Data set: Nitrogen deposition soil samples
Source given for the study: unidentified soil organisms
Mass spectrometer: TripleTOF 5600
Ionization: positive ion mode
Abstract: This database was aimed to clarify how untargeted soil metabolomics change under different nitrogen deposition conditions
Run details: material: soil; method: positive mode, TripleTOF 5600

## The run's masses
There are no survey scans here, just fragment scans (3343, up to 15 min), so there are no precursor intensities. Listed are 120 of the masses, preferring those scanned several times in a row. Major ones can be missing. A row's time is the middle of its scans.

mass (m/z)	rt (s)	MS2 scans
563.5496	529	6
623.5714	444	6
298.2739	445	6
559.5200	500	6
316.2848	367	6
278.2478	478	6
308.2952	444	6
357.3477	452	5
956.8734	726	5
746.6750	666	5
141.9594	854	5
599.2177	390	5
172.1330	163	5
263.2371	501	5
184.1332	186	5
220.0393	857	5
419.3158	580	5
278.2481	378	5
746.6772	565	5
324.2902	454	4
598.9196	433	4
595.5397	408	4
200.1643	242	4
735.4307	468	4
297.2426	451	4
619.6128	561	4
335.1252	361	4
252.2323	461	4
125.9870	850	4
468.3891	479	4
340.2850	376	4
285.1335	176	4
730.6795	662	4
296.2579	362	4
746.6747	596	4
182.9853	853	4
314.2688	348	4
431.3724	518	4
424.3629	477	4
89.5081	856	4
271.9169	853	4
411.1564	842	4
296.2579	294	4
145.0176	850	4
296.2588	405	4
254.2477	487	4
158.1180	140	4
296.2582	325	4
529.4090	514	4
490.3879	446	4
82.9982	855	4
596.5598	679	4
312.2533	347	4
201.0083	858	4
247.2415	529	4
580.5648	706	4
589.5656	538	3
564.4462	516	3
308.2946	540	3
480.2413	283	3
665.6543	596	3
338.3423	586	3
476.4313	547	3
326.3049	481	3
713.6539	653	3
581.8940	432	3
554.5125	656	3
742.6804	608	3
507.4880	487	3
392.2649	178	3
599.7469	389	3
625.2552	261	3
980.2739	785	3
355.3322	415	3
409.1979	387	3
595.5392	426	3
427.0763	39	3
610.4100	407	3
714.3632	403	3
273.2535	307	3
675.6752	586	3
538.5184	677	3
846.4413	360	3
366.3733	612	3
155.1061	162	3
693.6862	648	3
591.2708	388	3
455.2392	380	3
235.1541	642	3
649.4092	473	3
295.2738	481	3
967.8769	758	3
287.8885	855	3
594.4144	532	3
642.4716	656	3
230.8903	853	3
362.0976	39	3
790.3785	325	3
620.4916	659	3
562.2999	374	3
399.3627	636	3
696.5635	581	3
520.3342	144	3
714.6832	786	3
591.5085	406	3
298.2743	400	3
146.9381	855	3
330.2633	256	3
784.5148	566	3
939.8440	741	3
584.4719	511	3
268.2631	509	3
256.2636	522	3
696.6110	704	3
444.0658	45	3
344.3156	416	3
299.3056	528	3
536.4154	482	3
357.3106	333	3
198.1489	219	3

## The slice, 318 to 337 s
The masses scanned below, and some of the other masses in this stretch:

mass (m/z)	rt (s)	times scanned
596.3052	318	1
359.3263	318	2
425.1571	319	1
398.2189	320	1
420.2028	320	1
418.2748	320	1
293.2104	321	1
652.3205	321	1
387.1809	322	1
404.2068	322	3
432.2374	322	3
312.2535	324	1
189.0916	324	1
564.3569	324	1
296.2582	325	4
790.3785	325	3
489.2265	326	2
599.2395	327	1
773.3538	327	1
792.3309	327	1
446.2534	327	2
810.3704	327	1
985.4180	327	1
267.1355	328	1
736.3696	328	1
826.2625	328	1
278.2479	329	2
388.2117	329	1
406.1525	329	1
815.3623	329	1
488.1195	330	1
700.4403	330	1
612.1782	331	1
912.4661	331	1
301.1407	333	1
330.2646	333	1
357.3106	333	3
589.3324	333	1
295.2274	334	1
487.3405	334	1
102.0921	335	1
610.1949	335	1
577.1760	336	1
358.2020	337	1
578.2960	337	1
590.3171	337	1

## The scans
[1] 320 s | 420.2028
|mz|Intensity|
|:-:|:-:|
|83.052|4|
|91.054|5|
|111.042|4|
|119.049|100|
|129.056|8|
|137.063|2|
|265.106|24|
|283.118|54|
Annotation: Peaks explained: 283.118 C14H19O6+, 265.106 C14H17O5+, 119.049 C8H7O+. Likely formula C22H26O7 ([M+NH4]+, ion C22H30NO7+).

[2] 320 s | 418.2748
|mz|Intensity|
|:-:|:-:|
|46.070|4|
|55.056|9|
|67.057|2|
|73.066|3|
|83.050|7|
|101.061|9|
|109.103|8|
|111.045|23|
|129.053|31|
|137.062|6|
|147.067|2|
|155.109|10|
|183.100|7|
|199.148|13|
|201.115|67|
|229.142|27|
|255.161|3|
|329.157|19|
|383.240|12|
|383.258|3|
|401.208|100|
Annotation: Fragments with one fitting formula: 111.045 C6H7O2+, 83.050 C5H7O+.

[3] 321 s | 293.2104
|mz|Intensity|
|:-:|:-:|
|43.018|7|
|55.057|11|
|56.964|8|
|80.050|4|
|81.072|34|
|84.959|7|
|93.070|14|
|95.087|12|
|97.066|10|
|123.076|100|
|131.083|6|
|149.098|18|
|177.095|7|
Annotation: Best ion formula, uncertain: C18H29O3+. Another ion of the same compound would help confirm this. Much of the strong signal is not assigned to this ion.

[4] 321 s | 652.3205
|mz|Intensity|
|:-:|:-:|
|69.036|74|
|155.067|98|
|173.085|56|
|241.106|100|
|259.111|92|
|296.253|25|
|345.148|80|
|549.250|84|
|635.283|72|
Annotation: Best ion formula, uncertain: C29H50NO15+. A better scan would help confirm this.

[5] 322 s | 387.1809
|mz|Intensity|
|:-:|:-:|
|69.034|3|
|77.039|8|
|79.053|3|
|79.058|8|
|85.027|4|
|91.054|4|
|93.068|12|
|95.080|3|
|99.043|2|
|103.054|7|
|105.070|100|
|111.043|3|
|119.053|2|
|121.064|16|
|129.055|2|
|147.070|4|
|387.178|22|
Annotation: Fragments: 121.064 C8H9O+, 105.070 C8H9+, 103.054 C8H7+, 77.039 C6H5+. Likely formula C22H26O6 ([M+H]+, ion C22H27O6+).
Structure candidates for C22H26O6 [M+H]+, most likely first: Cc1ccc(C2OC3COC(c4ccc(C)cc4)OC3C(C(O)CO)O2)cc1, p=0.51; Cc1ccc(C2OCC(C3OC(c4ccc(C)cc4)OC3C(O)CO)O2)cc1, p=0.05; Cc1ccc(C2OCC(C(O)C(O)C3COC(c4ccc(C)cc4)O3)O2)cc1, p=0.04; none of these, p=0.40

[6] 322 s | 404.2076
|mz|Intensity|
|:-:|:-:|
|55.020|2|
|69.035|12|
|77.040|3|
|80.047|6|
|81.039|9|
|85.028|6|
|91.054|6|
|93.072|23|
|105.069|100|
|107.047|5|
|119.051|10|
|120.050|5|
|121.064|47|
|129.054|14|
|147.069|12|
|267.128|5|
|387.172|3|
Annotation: Comes out with scan 5, and together they fit one molecule, C22H26O6, as [M+H]+ there and [M+NH4]+ here. The ion is then C22H30NO6+.
Structure candidates for C22H26O6 [M+NH4]+, most likely first: Cc1ccc(C2OC3COC(c4ccc(C)cc4)OC3C(C(O)CO)O2)cc1, p=0.47; Cc1ccc(C2OCC(C(O)C(O)C3COC(c4ccc(C)cc4)O3)O2)cc1, p=0.09; Cc1ccccc1C1OC2COC(c3ccccc3C)OC2C(C(O)CO)O1, p=0.04; Cc1ccc(C2OCC(C3OC(c4ccc(C)cc4)OC3C(O)CO)O2)cc1, p=0.03; none of these, p=0.37

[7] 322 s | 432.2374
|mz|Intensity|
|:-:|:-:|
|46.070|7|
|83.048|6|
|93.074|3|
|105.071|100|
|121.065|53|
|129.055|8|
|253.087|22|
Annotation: Likely formula C24H30O6 ([M+NH4]+, ion C24H34NO6+).

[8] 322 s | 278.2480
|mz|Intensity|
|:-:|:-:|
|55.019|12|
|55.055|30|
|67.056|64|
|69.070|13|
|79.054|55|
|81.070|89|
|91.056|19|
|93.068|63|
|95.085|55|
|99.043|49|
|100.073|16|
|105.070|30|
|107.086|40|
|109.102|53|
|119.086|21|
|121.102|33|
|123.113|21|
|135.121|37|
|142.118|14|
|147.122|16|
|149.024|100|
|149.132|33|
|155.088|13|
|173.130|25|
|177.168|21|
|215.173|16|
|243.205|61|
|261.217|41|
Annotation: Composition C18H32NO+; not identified further. A better scan would help confirm this. Much of the strong signal is not assigned to this ion.

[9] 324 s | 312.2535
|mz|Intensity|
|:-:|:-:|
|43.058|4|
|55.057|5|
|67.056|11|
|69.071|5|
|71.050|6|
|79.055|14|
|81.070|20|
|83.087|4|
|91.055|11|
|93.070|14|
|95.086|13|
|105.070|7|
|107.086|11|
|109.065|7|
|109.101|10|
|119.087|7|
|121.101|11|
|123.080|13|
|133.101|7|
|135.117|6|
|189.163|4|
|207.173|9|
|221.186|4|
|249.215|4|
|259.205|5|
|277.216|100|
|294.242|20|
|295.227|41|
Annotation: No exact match. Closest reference: 5-(1,2,4a,5-tetramethyl-7-oxo-3,4,8,8a-tetrahydro-2H-naphthalen-1-yl)-3-methylpentanoic acid, CC1=CC(=O)CC2C1(C)CCC(C)C2(C)CCC(C)CC(=O)O ([M+NH4]+ 338.2690), shifted by -26.0157 (-C2H2). Ion C18H34NO3+, neutral C18H30O3. Treat the relationship as a lead only.

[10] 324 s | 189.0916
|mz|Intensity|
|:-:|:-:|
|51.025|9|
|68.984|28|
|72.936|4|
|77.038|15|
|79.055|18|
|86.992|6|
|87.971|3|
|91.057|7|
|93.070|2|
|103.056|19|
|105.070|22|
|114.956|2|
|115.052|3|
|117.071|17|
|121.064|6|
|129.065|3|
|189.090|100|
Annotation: Fragments with one fitting formula: 117.071 C9H9+, 105.070 C8H9+, 93.070 C7H9+, 79.055 C6H7+.

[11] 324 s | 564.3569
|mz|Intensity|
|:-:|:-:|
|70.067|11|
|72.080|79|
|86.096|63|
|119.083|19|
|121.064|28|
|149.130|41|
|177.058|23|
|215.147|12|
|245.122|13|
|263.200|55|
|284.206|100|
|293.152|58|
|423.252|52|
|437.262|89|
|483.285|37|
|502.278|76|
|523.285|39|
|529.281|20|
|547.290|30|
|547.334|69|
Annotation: Fragments with one fitting formula: 86.096 C5H12N+, 72.080 C4H10N+.

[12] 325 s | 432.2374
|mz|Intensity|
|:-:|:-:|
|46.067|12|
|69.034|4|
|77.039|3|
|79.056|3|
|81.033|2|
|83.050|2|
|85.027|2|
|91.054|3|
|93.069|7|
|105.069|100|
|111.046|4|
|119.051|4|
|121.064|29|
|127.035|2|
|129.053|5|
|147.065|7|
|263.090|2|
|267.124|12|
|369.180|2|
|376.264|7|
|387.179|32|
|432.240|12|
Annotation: Peaks explained: 387.179 C22H27O6+, 267.124 C14H19O5+, 121.064 C8H9O+, 105.069 C8H9+. Best ion formula, uncertain: C24H34NO6+.

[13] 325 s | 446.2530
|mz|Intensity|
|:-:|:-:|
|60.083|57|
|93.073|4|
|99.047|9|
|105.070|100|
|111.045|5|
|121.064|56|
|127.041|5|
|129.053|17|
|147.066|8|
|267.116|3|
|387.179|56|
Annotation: Neutral losses: C3H9N to 387.179. Fragments with one fitting formula: 105.070 C8H9+.

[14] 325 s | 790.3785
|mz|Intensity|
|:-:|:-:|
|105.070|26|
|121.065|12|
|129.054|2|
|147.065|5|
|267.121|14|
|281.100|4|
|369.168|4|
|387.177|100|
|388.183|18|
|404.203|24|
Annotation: Elutes with scan 5, and together they fit one molecule, C22H26O6, as [M+H]+ there and [2M+NH4]+ here. So this ion is probably C44H56NO12+.

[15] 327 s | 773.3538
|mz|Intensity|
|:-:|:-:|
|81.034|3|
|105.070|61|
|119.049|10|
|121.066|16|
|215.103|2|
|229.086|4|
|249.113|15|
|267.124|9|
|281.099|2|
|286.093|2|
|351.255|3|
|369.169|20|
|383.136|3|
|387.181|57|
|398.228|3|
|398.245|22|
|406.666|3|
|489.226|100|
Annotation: Best ion formula, uncertain: C44H53O12+. Another ion of the same compound would help confirm this.

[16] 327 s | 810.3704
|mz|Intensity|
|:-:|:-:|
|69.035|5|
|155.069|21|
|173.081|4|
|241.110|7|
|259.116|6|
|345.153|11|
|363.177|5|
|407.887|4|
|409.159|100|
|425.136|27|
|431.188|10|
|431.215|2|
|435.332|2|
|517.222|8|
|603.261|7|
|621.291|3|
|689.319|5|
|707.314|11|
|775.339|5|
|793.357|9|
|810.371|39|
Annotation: [M+NH4]+ of C36H56O19; best candidate, uncertain: CC(O)CC(=O)OC(C)CC(=O)OC(C)CC(=O)OC(C)CC(=O)OC(C)CC(=O)OC(C)CC(=O)OC(C)CC(=O)OC(C)CC(=O)OC(C)CC(=O)O. A better scan would help confirm this.
Structure candidates for C36H56O19 [M+NH4]+, most likely first: CC(O)CC(=O)OC(C)CC(=O)OC(C)CC(=O)OC(C)CC(=O)OC(C)CC(=O)OC(C)CC(=O)OC(C)CC(=O)OC(C)CC(=O)OC(C)CC(=O)O, p=0.61; none of these, p=0.39

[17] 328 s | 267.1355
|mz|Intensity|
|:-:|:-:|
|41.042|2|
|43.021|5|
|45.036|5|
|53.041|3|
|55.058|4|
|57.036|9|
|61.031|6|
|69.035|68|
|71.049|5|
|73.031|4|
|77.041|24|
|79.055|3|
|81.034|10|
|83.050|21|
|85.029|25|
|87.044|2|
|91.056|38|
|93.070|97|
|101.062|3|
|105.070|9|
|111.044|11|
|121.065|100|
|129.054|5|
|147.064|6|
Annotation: Fragments with one fitting formula: 105.070 C8H9+, 93.070 C7H9+, 85.029 C4H5O2+, 83.050 C5H7O+, 81.034 C5H5O+.

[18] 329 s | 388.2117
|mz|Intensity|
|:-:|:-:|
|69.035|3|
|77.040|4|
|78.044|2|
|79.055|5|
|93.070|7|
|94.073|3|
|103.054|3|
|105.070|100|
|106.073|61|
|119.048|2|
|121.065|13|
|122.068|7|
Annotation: Fragments with one fitting formula: 105.070 C8H9+, 93.070 C7H9+.

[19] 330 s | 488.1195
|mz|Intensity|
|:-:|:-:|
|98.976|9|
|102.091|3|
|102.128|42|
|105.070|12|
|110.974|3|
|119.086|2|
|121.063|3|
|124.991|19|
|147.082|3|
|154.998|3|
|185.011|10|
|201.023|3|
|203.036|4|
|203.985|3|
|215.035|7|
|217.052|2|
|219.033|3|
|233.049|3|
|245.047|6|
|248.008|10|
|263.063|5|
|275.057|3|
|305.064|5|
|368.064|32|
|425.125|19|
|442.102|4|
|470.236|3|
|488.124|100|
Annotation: Fragments with one fitting formula: 119.086 C9H11+, 105.070 C8H9+, 102.128 C6H16N+.

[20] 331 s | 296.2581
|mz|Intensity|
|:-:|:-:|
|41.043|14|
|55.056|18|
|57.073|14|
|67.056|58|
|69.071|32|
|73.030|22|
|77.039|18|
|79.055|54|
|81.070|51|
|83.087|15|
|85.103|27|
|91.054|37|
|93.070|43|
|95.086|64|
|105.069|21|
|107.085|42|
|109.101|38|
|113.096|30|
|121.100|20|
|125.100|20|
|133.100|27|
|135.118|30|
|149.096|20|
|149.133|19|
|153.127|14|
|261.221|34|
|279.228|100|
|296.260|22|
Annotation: Best ion formula, uncertain: C18H34NO2+.

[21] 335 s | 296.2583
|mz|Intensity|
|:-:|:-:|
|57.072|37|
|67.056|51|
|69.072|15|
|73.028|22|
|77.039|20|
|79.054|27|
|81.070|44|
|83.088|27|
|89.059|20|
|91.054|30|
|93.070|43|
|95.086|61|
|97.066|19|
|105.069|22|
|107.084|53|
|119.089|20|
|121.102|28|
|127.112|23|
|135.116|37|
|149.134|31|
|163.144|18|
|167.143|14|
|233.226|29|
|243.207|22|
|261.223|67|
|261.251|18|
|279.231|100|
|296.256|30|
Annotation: Assigned product ions: 279.231 C18H31O2+, 261.223 C18H29O+, 95.086 C7H11+, 81.070 C6H9+. Composition C18H34NO2+; not identified further.

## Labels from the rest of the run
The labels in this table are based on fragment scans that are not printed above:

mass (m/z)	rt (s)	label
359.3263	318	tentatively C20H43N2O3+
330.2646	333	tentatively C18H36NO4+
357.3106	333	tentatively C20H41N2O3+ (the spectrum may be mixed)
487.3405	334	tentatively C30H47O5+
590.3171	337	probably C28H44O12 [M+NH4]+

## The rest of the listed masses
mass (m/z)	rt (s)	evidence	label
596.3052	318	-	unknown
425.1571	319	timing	probably [M+Na]+ of the molecule that gives 420.2028 (C22H26O7)
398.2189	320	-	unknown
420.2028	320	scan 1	probably C22H26O7 [M+NH4]+
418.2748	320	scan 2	unknown
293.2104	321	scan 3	tentatively C18H29O3+ (the spectrum may be mixed)
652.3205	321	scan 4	tentatively C29H50NO15+
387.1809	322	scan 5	probably C22H26O6 [M+H]+
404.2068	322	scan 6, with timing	probably [M+NH4]+ of the molecule that gives 387.1809 (C22H26O6)
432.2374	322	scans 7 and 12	probably C24H30O6 [M+NH4]+
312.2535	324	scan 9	probably C18H30O3 [M+NH4]+
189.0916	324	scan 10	unknown
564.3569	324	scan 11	unknown
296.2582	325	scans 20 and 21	tentatively C18H34NO2+
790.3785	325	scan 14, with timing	probably [2M+NH4]+ of the molecule that gives 387.1809 (C22H26O6)
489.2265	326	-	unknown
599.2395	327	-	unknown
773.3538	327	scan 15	tentatively C44H53O12+
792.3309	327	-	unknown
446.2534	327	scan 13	unknown
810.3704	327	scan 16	tentatively CC(O)CC(=O)OC(C)CC(=O)OC(C)CC(=O)OC(C)CC(=O)OC(C)CC(=O)OC(C)CC(=O)OC(C)CC(=O)OC(C)CC(=O)OC(C)CC(=O)O, C36H56O19 [M+NH4]+, usually a lab contaminant
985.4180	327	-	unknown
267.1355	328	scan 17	unknown
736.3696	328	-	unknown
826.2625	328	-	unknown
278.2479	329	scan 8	probably C18H32NO+ (the spectrum may be mixed)
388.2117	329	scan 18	unknown
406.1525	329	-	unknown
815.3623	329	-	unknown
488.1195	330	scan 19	unknown
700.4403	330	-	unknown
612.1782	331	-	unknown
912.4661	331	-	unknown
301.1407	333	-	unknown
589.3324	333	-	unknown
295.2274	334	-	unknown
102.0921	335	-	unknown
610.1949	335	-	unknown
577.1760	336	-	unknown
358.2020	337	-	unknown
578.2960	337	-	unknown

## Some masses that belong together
- At 320 s, 2 masses probably come from one molecule, C22H26O7: 420.2028 [M+NH4]+ and 425.1571 [M+Na]+.
- At 322 s, 3 masses probably come from one molecule, C22H26O6: 387.1809 [M+H]+, 404.2068 [M+NH4]+ and 790.3785 [2M+NH4]+.